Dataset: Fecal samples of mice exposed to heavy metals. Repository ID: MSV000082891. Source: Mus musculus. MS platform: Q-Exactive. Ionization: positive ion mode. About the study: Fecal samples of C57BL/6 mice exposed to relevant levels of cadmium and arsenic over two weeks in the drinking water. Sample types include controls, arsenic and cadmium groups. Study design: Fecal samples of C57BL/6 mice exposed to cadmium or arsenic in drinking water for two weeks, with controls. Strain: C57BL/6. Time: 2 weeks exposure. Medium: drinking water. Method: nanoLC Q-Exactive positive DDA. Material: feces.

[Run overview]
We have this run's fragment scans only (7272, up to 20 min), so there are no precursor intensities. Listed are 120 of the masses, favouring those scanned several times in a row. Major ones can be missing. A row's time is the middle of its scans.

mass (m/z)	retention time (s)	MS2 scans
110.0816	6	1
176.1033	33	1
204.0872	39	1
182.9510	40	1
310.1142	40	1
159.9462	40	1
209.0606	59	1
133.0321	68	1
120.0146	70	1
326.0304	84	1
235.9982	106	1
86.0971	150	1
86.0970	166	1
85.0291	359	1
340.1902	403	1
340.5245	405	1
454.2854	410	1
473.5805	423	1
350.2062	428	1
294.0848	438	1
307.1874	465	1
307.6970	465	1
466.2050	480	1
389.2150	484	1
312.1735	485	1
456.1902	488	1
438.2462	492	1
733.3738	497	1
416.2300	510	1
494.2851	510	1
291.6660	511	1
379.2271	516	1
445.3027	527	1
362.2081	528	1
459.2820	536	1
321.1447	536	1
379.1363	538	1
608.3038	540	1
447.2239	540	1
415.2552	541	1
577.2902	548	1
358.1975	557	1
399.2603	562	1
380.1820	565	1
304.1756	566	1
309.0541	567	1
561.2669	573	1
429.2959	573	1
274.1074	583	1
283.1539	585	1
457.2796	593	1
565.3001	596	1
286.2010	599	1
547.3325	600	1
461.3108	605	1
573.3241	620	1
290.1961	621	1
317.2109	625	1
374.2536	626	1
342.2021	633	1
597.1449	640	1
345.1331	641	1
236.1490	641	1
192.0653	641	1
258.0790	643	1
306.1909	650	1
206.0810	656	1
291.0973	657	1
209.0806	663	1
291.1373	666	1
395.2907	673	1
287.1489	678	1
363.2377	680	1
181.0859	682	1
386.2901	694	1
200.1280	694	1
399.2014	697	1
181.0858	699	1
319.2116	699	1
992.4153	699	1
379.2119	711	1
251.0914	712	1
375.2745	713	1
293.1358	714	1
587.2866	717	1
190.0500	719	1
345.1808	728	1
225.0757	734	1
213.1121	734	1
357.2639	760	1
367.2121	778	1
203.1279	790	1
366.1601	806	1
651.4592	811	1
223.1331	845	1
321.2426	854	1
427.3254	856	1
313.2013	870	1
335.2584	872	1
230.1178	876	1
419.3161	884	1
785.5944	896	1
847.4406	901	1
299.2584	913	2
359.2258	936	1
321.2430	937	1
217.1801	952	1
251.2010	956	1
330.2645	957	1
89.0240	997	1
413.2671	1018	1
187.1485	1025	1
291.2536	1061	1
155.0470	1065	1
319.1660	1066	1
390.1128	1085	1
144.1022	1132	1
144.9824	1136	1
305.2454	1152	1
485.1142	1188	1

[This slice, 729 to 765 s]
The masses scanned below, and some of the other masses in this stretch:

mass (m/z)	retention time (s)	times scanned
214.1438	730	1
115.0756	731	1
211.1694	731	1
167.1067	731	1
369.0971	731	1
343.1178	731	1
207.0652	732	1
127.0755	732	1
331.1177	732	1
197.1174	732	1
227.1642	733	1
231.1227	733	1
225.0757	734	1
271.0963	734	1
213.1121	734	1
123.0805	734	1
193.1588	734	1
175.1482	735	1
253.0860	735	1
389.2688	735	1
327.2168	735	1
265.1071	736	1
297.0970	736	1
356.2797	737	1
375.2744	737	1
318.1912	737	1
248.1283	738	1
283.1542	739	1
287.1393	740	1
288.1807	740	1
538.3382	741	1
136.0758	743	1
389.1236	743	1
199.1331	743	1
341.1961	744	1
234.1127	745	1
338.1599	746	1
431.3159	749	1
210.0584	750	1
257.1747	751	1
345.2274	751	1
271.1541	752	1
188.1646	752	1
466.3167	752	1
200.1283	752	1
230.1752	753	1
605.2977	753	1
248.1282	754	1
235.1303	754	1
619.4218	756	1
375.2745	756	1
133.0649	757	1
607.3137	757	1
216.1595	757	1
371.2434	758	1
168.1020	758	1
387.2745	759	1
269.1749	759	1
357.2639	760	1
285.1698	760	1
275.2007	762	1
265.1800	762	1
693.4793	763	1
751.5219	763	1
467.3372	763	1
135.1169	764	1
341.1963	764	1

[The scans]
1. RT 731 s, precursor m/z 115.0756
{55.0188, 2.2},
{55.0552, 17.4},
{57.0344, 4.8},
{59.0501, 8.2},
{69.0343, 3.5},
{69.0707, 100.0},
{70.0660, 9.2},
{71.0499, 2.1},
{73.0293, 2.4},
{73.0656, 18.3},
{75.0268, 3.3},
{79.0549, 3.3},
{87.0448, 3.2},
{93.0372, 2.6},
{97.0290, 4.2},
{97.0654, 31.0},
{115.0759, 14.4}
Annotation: Ion C6H11O2+, likely [M+H]+ of C6H10O2; structure open. Confidence 0.99.
Assigned peaks:
m/z 55.0552 C4H7+ loss of C2H4O2
m/z 57.0344 C3H5O+ loss of C3H6O
m/z 59.0501 C3H7O+ loss of C3H4O
m/z 69.0707 C5H9+ loss of CH2O2
m/z 73.0656 C4H9O+ loss of C2H2O
m/z 97.0654 C6H9O+ loss of H2O
m/z 115.0759 C6H11O2+ precursor

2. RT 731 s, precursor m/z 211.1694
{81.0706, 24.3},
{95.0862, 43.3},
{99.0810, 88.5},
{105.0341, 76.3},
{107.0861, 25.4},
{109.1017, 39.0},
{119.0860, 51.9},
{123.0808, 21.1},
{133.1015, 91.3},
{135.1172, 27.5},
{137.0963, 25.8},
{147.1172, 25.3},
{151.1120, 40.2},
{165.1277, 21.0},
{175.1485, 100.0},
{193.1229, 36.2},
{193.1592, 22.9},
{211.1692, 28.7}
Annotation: Ion C13H23O2+, likely [M+H]+ of C13H22O2; structure open. Confidence 0.92.
Assigned peaks:
m/z 81.0706 C6H9+
m/z 95.0862 C7H11+
m/z 99.0810 C6H11O+
m/z 107.0861 C8H11+
m/z 109.1017 C8H13+
m/z 123.0808 C8H11O+ loss of C5H12O
m/z 133.1015 C10H13+
m/z 135.1172 C10H15+ loss of C3H8O2
m/z 137.0963 C9H13O+ loss of C4H10O
m/z 147.1172 C11H15+
m/z 151.1120 C10H15O+ loss of C3H8O
m/z 165.1277 C11H17O+ loss of C2H6O
m/z 175.1485 C13H19+ loss of 2 H2O
m/z 193.1592 C13H21O+ loss of H2O
m/z 211.1692 C13H23O2+ precursor

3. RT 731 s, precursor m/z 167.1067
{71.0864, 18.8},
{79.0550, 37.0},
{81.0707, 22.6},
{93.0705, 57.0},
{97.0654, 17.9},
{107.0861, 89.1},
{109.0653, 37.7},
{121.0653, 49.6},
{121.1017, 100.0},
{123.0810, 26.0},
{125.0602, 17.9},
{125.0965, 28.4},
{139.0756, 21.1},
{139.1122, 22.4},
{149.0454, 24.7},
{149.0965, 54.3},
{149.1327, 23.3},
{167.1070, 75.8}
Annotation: Ion formula C10H15O2+; adduct and structure open. Confidence 1.00.
Assigned peaks:
m/z 71.0864 C5H11+ loss of C5H4O2
m/z 79.0550 C6H7+ loss of C4H8O2
m/z 81.0707 C6H9+ loss of C4H6O2
m/z 93.0705 C7H9+ loss of C3H6O2
m/z 97.0654 C6H9O+ loss of C4H6O
m/z 107.0861 C8H11+ loss of C2H4O2
m/z 109.0653 C7H9O+ loss of C3H6O
m/z 121.0653 C8H9O+ loss of C2H6O
m/z 121.1017 C9H13+ loss of CH2O2
m/z 123.0810 C8H11O+ loss of C2H4O
m/z 125.0602 C7H9O2+ loss of C3H6
m/z 125.0965 C8H13O+ loss of C2H2O
m/z 139.0756 C8H11O2+ loss of C2H4
m/z 139.1122 C9H15O+ loss of CO
m/z 149.0965 C10H13O+ loss of H2O
m/z 167.1070 C10H15O2+ precursor

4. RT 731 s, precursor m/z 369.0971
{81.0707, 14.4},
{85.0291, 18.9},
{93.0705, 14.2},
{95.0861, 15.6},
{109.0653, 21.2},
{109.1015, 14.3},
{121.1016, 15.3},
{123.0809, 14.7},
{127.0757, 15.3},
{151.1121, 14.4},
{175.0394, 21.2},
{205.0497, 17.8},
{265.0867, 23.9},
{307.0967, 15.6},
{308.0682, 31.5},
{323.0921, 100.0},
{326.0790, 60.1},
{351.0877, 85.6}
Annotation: Ion formula C20H17O7+; adduct and structure open. Confidence 1.00.
Assigned peaks:
m/z 81.0707 C6H9+
m/z 85.0291 C4H5O2+
m/z 93.0705 C7H9+
m/z 109.0653 C7H9O+
m/z 123.0809 C8H11O+
m/z 175.0394 C10H7O3+
m/z 205.0497 C11H9O4+
m/z 265.0867 C17H13O3+
m/z 307.0967 C19H15O4+ loss of CH2O3
m/z 308.0682 C18H12O5+•
m/z 323.0921 C19H15O5+ loss of CH2O2
m/z 326.0790 C18H14O6+•
m/z 351.0877 C20H15O6+ loss of H2O

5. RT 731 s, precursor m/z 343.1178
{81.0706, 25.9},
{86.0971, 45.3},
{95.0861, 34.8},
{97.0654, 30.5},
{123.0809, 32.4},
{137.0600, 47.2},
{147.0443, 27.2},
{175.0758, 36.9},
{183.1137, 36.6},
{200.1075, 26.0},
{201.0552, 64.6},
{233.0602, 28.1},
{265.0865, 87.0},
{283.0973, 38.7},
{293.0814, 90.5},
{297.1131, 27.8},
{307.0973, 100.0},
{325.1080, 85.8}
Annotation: Mass differences fit H2O to 325.1080, 2 H2O to 307.0973, CH2O2 to 297.1131, C2H4O2 to 283.0973. Small ions: 97.0654 C6H9O+, 95.0861 C7H11+, 86.0971 C5H12N+, 81.0706 C6H9+. Possible markers: 86.0971 (leucine or isoleucine immonium). Formula: undetermined. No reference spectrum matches.

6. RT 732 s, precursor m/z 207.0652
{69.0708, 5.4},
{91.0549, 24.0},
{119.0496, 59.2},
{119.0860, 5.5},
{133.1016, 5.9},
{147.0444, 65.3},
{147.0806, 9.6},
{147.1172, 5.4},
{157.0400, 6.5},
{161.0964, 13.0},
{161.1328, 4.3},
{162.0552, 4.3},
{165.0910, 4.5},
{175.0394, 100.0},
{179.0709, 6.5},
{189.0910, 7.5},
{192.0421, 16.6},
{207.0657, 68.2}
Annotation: Ion formula C11H11O4+; adduct and structure open. Confidence 1.00. Class: Cinnamic acids and derivatives.
Assigned peaks:
m/z 91.0549 C7H7+
m/z 119.0496 C8H7O+ loss of C3H4O3
m/z 119.0860 C9H11+ loss of C2O4
m/z 147.0444 C9H7O2+ loss of C2H4O2
m/z 175.0394 C10H7O3+ loss of CH4O
m/z 179.0709 C10H11O3+ loss of CO
m/z 192.0421 C10H8O4+•
m/z 207.0657 C11H11O4+ precursor

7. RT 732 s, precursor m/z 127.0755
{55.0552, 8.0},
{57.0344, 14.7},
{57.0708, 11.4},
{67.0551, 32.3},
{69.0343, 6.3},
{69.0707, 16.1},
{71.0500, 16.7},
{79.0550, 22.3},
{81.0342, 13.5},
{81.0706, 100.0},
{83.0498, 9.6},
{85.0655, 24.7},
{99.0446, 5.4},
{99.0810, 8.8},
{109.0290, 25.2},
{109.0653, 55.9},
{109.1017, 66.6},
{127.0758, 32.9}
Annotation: Ion formula C7H11O2+; adduct and structure open. Possibly formed in the source. Confidence 1.00.
Assigned peaks:
m/z 55.0552 C4H7+ loss of C3H4O2
m/z 57.0344 C3H5O+ loss of C4H6O
m/z 57.0708 C4H9+ loss of C3H2O2
m/z 67.0551 C5H7+ loss of C2H4O2
m/z 69.0343 C4H5O+ loss of C3H6O
m/z 69.0707 C5H9+ loss of C2H2O2
m/z 71.0500 C4H7O+ loss of C3H4O
m/z 79.0550 C6H7+ loss of CH4O2
m/z 81.0342 C5H5O+ loss of C2H6O
m/z 81.0706 C6H9+ loss of CH2O2
m/z 83.0498 C5H7O+ loss of C2H4O
m/z 85.0655 C5H9O+ loss of C2H2O
m/z 99.0446 C5H7O2+ loss of C2H4
m/z 99.0810 C6H11O+ loss of CO
m/z 109.0653 C7H9O+ loss of H2O
m/z 127.0758 C7H11O2+ precursor

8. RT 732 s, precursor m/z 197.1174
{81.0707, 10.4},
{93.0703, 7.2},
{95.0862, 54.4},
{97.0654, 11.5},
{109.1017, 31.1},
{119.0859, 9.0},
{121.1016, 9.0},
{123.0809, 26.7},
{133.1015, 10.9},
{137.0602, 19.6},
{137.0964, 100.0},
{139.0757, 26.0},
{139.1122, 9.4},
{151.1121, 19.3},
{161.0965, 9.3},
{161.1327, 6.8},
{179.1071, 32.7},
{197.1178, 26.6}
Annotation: Ion formula C11H17O3+; adduct and structure open. Confidence 1.00.
Assigned peaks:
m/z 81.0707 C6H9+
m/z 93.0703 C7H9+
m/z 95.0862 C7H11+
m/z 97.0654 C6H9O+
m/z 109.1017 C8H13+ loss of C3H4O3
m/z 119.0859 C9H11+ loss of C2H6O3
m/z 121.1016 C9H13+ loss of C2H4O3
m/z 123.0809 C8H11O+ loss of C3H6O2
m/z 133.1015 C10H13+ loss of CH2O2 + H2O
m/z 137.0602 C8H9O2+ loss of C3H8O
m/z 137.0964 C9H13O+ loss of C2H4O2
m/z 139.0757 C8H11O2+ loss of C3H6O
m/z 139.1122 C9H15O+ loss of C2H2O2
m/z 151.1121 C10H15O+ loss of CH2O2
m/z 161.0965 C11H13O+ loss of 2 H2O
m/z 179.1071 C11H15O2+ loss of H2O
m/z 197.1178 C11H17O3+ precursor

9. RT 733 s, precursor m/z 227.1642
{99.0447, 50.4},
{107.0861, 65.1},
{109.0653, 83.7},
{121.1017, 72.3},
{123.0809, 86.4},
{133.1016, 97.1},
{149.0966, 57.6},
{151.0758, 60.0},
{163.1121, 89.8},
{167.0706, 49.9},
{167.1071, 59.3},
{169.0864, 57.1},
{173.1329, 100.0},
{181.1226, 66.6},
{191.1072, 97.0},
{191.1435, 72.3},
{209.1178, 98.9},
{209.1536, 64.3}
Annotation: Ion C13H23O3+, likely [M+H]+ of C13H22O3; structure open. Confidence 0.96.
Assigned peaks:
m/z 99.0447 C5H7O2+
m/z 107.0861 C8H11+
m/z 109.0653 C7H9O+
m/z 121.1017 C9H13+
m/z 123.0809 C8H11O+
m/z 133.1016 C10H13+
m/z 149.0966 C10H13O+
m/z 163.1121 C11H15O+
m/z 167.1071 C10H15O2+ loss of C3H8O
m/z 169.0864 C9H13O3+ loss of C4H10
m/z 173.1329 C13H17+ loss of 3 H2O
m/z 181.1226 C11H17O2+ loss of C2H6O
m/z 191.1435 C13H19O+ loss of 2 H2O
m/z 209.1536 C13H21O2+ loss of H2O

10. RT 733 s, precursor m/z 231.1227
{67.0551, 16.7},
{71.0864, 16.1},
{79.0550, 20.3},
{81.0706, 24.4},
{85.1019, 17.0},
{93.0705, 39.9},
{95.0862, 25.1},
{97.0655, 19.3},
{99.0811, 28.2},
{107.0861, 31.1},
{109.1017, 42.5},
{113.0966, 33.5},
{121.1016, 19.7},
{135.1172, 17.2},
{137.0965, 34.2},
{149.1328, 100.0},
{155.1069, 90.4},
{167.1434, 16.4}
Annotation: Best ion formula, uncertain: C11H19O5+. Confidence 0.77.
Assigned peaks:
m/z 67.0551 C5H7+
m/z 71.0864 C5H11+
m/z 79.0550 C6H7+
m/z 81.0706 C6H9+
m/z 85.1019 C6H13+
m/z 93.0705 C7H9+
m/z 95.0862 C7H11+
m/z 97.0655 C6H9O+
m/z 99.0811 C6H11O+
m/z 107.0861 C8H11+
m/z 109.1017 C8H13+
m/z 113.0966 C7H13O+
m/z 121.1016 C9H13+
m/z 135.1172 C10H15+ loss of CH4O5
m/z 137.0965 C9H13O+ loss of C2H6O4
m/z 155.1069 C9H15O2+ loss of C2H4O3

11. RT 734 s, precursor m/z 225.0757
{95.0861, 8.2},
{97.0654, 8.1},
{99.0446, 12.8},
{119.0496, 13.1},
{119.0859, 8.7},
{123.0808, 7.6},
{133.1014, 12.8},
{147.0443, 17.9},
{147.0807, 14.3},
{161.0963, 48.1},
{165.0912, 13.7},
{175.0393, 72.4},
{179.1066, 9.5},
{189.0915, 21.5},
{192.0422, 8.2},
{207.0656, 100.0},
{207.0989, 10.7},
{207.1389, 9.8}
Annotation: Tentatively Sinapic acid, COc1cc(C=CC(=O)O)cc(OC)c1O (C11H12O5, [M+H]+). Confidence 0.65.
Assigned peaks:
m/z 95.0861 C7H11+
m/z 97.0654 C6H9O+
m/z 99.0446 C5H7O2+
m/z 119.0496 C8H7O+
m/z 119.0859 C9H11+
m/z 123.0808 C8H11O+
m/z 147.0443 C9H7O2+ loss of C2H6O3
m/z 147.0807 C10H11O+ loss of CH2O4
m/z 175.0393 C10H7O3+
m/z 207.0656 C11H11O4+ loss of H2O
Ranked candidates for C11H12O5 [M+H]+:
Sinapic acid, COc1cc(C=CC(=O)O)cc(OC)c1O, p=0.65
3-(3-hydroxy-2,4-dimethoxyphenyl)prop-2-enoic acid, COc1ccc(C=CC(=O)O)c(OC)c1O, p=0.04
3-(3-hydroxy-4,5-dimethoxyphenyl)prop-2-enoic acid, COc1cc(C=CC(=O)O)cc(O)c1OC, p=0.04
other, p=0.27

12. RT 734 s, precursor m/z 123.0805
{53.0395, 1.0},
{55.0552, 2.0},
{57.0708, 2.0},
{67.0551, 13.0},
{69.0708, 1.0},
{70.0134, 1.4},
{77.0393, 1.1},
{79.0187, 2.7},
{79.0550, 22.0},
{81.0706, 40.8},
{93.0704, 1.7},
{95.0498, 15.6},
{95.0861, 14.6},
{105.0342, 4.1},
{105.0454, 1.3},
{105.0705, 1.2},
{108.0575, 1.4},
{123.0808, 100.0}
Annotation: Ion formula C8H11O+; adduct and structure open. Confidence 1.00.
Assigned peaks:
m/z 55.0552 C4H7+ loss of C4H4O
m/z 57.0708 C4H9+ loss of C4H2O
m/z 67.0551 C5H7+ loss of C3H4O
m/z 79.0187 C5H3O+ loss of C3H8
m/z 79.0550 C6H7+ loss of C2H4O
m/z 81.0706 C6H9+ loss of C2H2O
m/z 93.0704 C7H9+ loss of CH2O
m/z 95.0498 C6H7O+ loss of C2H4
m/z 95.0861 C7H11+ loss of CO
m/z 123.0808 C8H11O+ precursor

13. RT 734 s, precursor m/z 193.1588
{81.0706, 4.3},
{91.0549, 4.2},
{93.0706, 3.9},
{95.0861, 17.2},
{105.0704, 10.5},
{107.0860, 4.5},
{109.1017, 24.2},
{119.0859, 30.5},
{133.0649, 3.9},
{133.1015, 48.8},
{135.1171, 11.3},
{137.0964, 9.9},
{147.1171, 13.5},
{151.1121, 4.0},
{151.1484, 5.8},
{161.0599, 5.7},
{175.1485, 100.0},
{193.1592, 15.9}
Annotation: Ion formula C13H21O+; adduct and structure open. Confidence 1.00.
Assigned peaks:
m/z 81.0706 C6H9+
m/z 91.0549 C7H7+
m/z 95.0861 C7H11+ loss of C6H10O
m/z 105.0704 C8H9+ loss of C5H12O
m/z 107.0860 C8H11+ loss of C5H10O
m/z 109.1017 C8H13+ loss of C5H8O
m/z 119.0859 C9H11+ loss of C4H10O
m/z 133.1015 C10H13+ loss of C3H8O
m/z 135.1171 C10H15+ loss of C3H6O
m/z 137.0964 C9H13O+ loss of C4H8
m/z 147.1171 C11H15+ loss of C2H6O
m/z 151.1484 C11H19+ loss of C2H2O
m/z 175.1485 C13H19+ loss of H2O
m/z 193.1592 C13H21O+ precursor

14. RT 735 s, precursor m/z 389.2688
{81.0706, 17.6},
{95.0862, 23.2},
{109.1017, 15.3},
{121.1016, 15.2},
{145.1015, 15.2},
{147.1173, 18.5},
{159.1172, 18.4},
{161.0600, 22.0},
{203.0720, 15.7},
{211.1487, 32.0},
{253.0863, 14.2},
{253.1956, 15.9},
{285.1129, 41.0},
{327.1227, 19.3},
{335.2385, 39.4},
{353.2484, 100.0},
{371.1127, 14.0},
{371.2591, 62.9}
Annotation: Ion formula C24H37O4+; adduct and structure open. Confidence 1.00. Class: Steroids and steroid derivatives.
Assigned peaks:
m/z 81.0706 C6H9+
m/z 95.0862 C7H11+
m/z 109.1017 C8H13+
m/z 121.1016 C9H13+
m/z 145.1015 C11H13+
m/z 147.1173 C11H15+
m/z 159.1172 C12H15+
m/z 161.0600 C10H9O2+
m/z 203.0720 C12H11O3+
m/z 211.1487 C16H19+
m/z 253.1956 C19H25+
m/z 335.2385 C24H31O+ loss of 3 H2O
m/z 353.2484 C24H33O2+ loss of 2 H2O
m/z 371.2591 C24H35O3+ loss of H2O
Ranked candidates:
CC(CCC(=O)O)C1CCC2C3C(=O)C(O)C4CC(O)CCC4(C)C3CCC12C as [M+H-H2O]+, p=0.08
CC(CCC(=O)O)C1C(O)CC2C3C(O)C(O)C4CC(O)CCC4(C)C3CCC21C as [M+H-2H2O]+ (in silico), p=0.05
CC(CCC(=O)O)C1CCC2C3C(O)C(O)C4CC(O)CCC4(C)C3CC(O)C12C as [M+H-2H2O]+, p=0.03
other, p=0.84

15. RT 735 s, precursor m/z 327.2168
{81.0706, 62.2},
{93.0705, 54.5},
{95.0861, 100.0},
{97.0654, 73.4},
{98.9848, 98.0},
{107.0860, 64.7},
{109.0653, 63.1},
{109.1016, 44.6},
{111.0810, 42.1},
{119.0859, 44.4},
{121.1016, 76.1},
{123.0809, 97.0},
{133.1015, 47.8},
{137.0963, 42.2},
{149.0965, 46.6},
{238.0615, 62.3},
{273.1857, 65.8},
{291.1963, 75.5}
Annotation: Ion C18H31O5+, likely [M+H]+ of C18H30O5; structure open. Confidence 0.91.
Assigned peaks:
m/z 81.0706 C6H9+
m/z 93.0705 C7H9+
m/z 95.0861 C7H11+
m/z 97.0654 C6H9O+
m/z 107.0860 C8H11+
m/z 109.0653 C7H9O+
m/z 109.1016 C8H13+
m/z 111.0810 C7H11O+
m/z 119.0859 C9H11+
m/z 121.1016 C9H13+
m/z 123.0809 C8H11O+
m/z 133.1015 C10H13+
m/z 137.0963 C9H13O+
m/z 149.0965 C10H13O+
m/z 273.1857 C18H25O2+ loss of 3 H2O
m/z 291.1963 C18H27O3+ loss of 2 H2O

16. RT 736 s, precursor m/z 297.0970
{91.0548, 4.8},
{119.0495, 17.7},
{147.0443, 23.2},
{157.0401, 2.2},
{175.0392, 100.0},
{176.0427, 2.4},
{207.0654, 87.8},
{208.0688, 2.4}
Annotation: Level 4: C14H16O7 | [M+H]+.
Assigned peaks:
m/z 91.0548 C7H7+
m/z 119.0495 C8H7O+
m/z 147.0443 C9H7O2+
m/z 175.0392 C10H7O3+
m/z 207.0654 C11H11O4+ loss of C3H6O3

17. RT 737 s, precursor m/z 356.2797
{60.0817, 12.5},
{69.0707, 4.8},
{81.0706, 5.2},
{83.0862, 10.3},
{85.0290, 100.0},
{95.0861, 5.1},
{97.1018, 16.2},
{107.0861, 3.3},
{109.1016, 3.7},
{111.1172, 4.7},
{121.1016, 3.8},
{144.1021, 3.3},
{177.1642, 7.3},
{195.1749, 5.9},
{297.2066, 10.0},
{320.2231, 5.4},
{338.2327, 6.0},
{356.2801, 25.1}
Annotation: [M+H]+ of CAR 13:1, C20H37NO4 (rule-based lipid annotation).
Assigned peaks:
m/z 60.0817 C3H10N+
m/z 69.0707 C5H9+
m/z 81.0706 C6H9+
m/z 83.0862 C6H11+
m/z 85.0290 C4H5O2+
m/z 95.0861 C7H11+
m/z 97.1018 C7H13+
m/z 111.1172 C8H15+
m/z 177.1642 C13H21+
m/z 195.1749 C13H23O+
m/z 297.2066 C17H29O4+ loss of C3H9N
m/z 356.2801 C20H38NO4+ precursor

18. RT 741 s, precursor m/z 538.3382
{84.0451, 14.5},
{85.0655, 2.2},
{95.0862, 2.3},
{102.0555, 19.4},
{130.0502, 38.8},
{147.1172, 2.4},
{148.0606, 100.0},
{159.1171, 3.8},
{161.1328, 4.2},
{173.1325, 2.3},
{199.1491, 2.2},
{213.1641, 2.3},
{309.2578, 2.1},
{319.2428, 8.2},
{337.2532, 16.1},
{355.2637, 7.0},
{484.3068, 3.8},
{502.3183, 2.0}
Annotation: Ion C29H48NO8+, likely [M+H]+ of C29H47NO8; structure open. Confidence 0.96.
Assigned peaks:
m/z 84.0451 C4H6NO+
m/z 102.0555 C4H8NO2+
m/z 130.0502 C5H8NO3+
m/z 148.0606 C5H10NO4+
m/z 161.1328 C12H17+
m/z 355.2637 C24H35O2+

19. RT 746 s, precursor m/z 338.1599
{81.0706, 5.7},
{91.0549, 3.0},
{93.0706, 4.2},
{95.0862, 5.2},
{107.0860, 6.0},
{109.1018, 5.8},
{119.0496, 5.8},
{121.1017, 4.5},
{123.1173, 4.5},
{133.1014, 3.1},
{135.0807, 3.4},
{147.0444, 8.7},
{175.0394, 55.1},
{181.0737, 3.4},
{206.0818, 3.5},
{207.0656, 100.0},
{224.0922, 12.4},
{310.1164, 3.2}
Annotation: Ion C17H24NO6+, likely [M+H]+ of C17H23NO6; structure open. Confidence 0.82.
Assigned peaks:
m/z 81.0706 C6H9+
m/z 93.0706 C7H9+
m/z 95.0862 C7H11+
m/z 107.0860 C8H11+
m/z 109.1018 C8H13+
m/z 119.0496 C8H7O+
m/z 121.1017 C9H13+
m/z 123.1173 C9H15+
m/z 147.0444 C9H7O2+
m/z 175.0394 C10H7O3+
m/z 207.0656 C11H11O4+
m/z 224.0922 C11H14NO4+

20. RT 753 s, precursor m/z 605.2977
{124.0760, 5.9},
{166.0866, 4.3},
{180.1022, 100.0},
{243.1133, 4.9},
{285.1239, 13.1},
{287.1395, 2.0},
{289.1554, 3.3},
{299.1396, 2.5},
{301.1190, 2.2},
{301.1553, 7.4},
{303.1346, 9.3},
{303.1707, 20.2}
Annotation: Ion formula C33H41N4O7+; adduct and structure open. Confidence 0.90. Class: Tetrapyrroles and derivatives.
Assigned peaks:
m/z 124.0760 C7H10NO+
m/z 166.0866 C9H12NO2+
m/z 180.1022 C10H14NO2+
m/z 243.1133 C14H15N2O2+
m/z 285.1239 C16H17N2O3+
m/z 301.1553 C17H21N2O3+
m/z 303.1346 C16H19N2O4+
m/z 303.1707 C17H23N2O3+

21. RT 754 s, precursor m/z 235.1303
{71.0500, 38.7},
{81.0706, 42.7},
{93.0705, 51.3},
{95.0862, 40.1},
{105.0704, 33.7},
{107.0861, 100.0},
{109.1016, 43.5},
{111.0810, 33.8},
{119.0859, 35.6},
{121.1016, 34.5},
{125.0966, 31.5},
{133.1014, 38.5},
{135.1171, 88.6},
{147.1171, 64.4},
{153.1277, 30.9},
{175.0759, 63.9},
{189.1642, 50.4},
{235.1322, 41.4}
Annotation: Ion formula C12H20NaO3+; adduct and structure open. Another ion of the same compound would help confirm this. Confidence 0.92.
Assigned peaks:
m/z 71.0500 C4H7O+
m/z 81.0706 C6H9+
m/z 93.0705 C7H9+
m/z 95.0862 C7H11+
m/z 105.0704 C8H9+
m/z 107.0861 C8H11+
m/z 109.1016 C8H13+
m/z 111.0810 C7H11O+
m/z 119.0859 C9H11+
m/z 121.1016 C9H13+
m/z 125.0966 C8H13O+
m/z 133.1014 C10H13+
m/z 135.1171 C10H15+
m/z 147.1171 C11H15+
m/z 153.1277 C10H17O+ loss of C2H3NaO2
m/z 235.1322 C12H20NaO3+ precursor

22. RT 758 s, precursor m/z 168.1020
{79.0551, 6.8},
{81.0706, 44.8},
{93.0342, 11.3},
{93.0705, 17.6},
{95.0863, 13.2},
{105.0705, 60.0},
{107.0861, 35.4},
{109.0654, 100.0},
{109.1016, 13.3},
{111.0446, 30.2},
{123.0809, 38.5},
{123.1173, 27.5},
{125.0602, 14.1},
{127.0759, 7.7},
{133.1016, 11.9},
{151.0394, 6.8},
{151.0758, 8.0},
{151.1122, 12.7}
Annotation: Ion formula C9H14NO2+; adduct and structure open. Confidence 1.00.
Assigned peaks:
m/z 79.0551 C6H7+ loss of C3H7NO2
m/z 81.0706 C6H9+ loss of C3H5NO2
m/z 93.0342 C6H5O+ loss of C3H9NO
m/z 93.0705 C7H9+ loss of C2H5NO2
m/z 95.0863 C7H11+ loss of C2H3NO2
m/z 105.0705 C8H9+ loss of CH5NO2
m/z 107.0861 C8H11+ loss of CH3NO2
m/z 109.0654 C7H9O+ loss of C2H5NO
m/z 109.1016 C8H13+ loss of CHNO2
m/z 111.0446 C6H7O2+ loss of C3H7N
m/z 123.0809 C8H11O+ loss of CH3NO
m/z 125.0602 C7H9O2+ loss of C2H5N
m/z 127.0759 C7H11O2+ loss of C2H3N
m/z 151.0758 C9H11O2+ loss of NH3
Ranked candidates:
Azaspirodecanedione, O=C1CC2(CCCC2)CC(=O)N1 as [M+H]+, p=0.08
Hydrocinnamic acid, O=C(O)CCc1ccccc1 as [M+NH4]+, p=0.06
2,5-Dihydrophenylalanine, NC(CC1=CCC=CC1)C(=O)O as [M+H]+, p=0.03
other, p=0.83

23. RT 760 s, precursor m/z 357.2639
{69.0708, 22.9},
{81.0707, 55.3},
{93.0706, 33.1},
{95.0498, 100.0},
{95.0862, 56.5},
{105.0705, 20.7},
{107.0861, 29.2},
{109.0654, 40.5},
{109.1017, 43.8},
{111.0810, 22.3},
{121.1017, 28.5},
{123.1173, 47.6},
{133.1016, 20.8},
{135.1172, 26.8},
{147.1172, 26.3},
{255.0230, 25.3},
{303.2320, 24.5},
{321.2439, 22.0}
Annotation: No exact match. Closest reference: FA 18:1;O2 ([M+H]+ 315.2530), shifted by +42.0106 (+C2H2O). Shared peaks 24, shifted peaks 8. That gives C20H36O5 ([M+H]+). Treat the relationship as a lead only.
Assigned peaks:
m/z 69.0708 C5H9+
m/z 81.0707 C6H9+
m/z 93.0706 C7H9+
m/z 95.0862 C7H11+
m/z 105.0705 C8H9+
m/z 107.0861 C8H11+
m/z 109.0654 C7H9O+
m/z 109.1017 C8H13+
m/z 111.0810 C7H11O+
m/z 121.1017 C9H13+
m/z 123.1173 C9H15+
m/z 135.1172 C10H15+
m/z 147.1172 C11H15+
m/z 303.2320 C20H31O2+ loss of 3 H2O
m/z 321.2439 C20H33O3+ loss of 2 H2O

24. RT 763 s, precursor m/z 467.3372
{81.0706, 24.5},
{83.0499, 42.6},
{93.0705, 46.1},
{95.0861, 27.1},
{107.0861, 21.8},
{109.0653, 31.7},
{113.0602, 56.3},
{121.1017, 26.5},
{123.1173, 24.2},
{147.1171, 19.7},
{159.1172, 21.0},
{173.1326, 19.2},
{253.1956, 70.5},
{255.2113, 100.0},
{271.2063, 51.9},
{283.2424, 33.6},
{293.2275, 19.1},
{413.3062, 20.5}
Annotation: Ion C27H47O6+, likely [M+H]+ of C27H46O6; structure open. Confidence 0.91.
Assigned peaks:
m/z 81.0706 C6H9+
m/z 83.0499 C5H7O+
m/z 93.0705 C7H9+
m/z 95.0861 C7H11+
m/z 107.0861 C8H11+
m/z 109.0653 C7H9O+
m/z 113.0602 C6H9O2+
m/z 121.1017 C9H13+
m/z 123.1173 C9H15+
m/z 147.1171 C11H15+
m/z 159.1172 C12H15+
m/z 173.1326 C13H17+
m/z 253.1956 C19H25+
m/z 255.2113 C19H27+
m/z 413.3062 C27H41O3+ loss of 3 H2O

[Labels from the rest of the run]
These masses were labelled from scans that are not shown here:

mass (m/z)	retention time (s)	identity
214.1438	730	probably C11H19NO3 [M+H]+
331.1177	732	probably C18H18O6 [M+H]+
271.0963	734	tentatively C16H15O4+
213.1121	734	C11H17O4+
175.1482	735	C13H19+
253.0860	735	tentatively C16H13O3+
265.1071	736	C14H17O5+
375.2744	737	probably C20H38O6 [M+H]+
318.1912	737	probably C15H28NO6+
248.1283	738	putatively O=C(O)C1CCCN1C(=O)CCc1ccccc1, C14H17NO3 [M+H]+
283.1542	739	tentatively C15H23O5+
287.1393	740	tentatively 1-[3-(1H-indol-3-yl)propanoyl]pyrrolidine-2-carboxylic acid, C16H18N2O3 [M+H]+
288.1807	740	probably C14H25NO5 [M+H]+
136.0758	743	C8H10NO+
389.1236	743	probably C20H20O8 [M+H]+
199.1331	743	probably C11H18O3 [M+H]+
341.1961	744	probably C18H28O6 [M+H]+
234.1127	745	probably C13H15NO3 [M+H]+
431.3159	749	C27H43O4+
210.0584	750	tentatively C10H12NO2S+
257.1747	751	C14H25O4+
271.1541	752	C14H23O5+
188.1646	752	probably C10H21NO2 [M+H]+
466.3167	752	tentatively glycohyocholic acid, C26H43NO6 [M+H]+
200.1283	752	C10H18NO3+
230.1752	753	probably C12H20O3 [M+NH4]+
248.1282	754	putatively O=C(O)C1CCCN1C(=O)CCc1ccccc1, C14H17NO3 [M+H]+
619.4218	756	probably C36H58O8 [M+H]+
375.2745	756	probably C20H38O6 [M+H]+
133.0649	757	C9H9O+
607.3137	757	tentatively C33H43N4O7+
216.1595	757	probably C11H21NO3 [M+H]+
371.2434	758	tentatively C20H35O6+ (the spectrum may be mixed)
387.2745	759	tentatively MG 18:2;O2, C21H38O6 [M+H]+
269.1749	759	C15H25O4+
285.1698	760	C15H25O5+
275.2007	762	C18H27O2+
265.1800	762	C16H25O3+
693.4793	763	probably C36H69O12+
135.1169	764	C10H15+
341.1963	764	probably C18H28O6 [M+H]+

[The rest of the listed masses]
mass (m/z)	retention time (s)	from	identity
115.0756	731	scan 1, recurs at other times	probably C6H10O2 [M+H]+ (perhaps background, or a peak's tail)
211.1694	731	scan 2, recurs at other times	probably C13H22O2 [M+H]+ (perhaps background, or a peak's tail)
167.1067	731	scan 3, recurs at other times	C10H15O2+ (perhaps background, or a peak's tail)
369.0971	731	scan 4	C20H17O7+
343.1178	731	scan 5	unassigned
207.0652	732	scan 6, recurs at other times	C11H11O4+ (perhaps background, or a peak's tail)
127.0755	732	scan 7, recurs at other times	C7H11O2+ (perhaps background, or a peak's tail)
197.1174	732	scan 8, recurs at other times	C11H17O3+ (perhaps background, or a peak's tail)
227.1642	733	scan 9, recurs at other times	probably C13H22O3 [M+H]+ (perhaps background, or a peak's tail)
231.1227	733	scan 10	tentatively C11H19O5+
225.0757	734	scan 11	tentatively Sinapic acid, C11H12O5 [M+H]+
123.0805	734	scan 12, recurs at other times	C8H11O+ (perhaps background, or a peak's tail)
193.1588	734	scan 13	C13H21O+
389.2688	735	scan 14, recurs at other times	C24H37O4+ (perhaps background, or a peak's tail)
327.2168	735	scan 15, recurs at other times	probably C18H30O5 [M+H]+ (perhaps background, or a peak's tail)
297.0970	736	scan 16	probably C14H16O7 [M+H]+
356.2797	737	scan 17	CAR 13:1, C20H37NO4 [M+H]+
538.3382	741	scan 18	probably C29H47NO8 [M+H]+
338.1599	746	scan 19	probably C17H23NO6 [M+H]+
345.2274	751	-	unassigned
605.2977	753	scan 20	C33H41N4O7+
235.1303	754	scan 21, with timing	probably [M+Na]+ of the molecule that gives 230.1752 (C12H20O3)
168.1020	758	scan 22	C9H14NO2+
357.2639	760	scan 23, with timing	probably [M+H-H2O]+ of the molecule that gives 375.2745 (C20H38O6)
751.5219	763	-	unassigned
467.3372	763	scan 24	probably C27H46O6 [M+H]+

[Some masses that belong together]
- At 753 s, 2 masses probably come from one molecule, C12H20O3: 230.1752 [M+NH4]+ and 235.1303 [M+Na]+.
- At 756 s, 2 masses probably come from one molecule, C20H38O6: 375.2745 [M+H]+ and 357.2639 [M+H-H2O]+.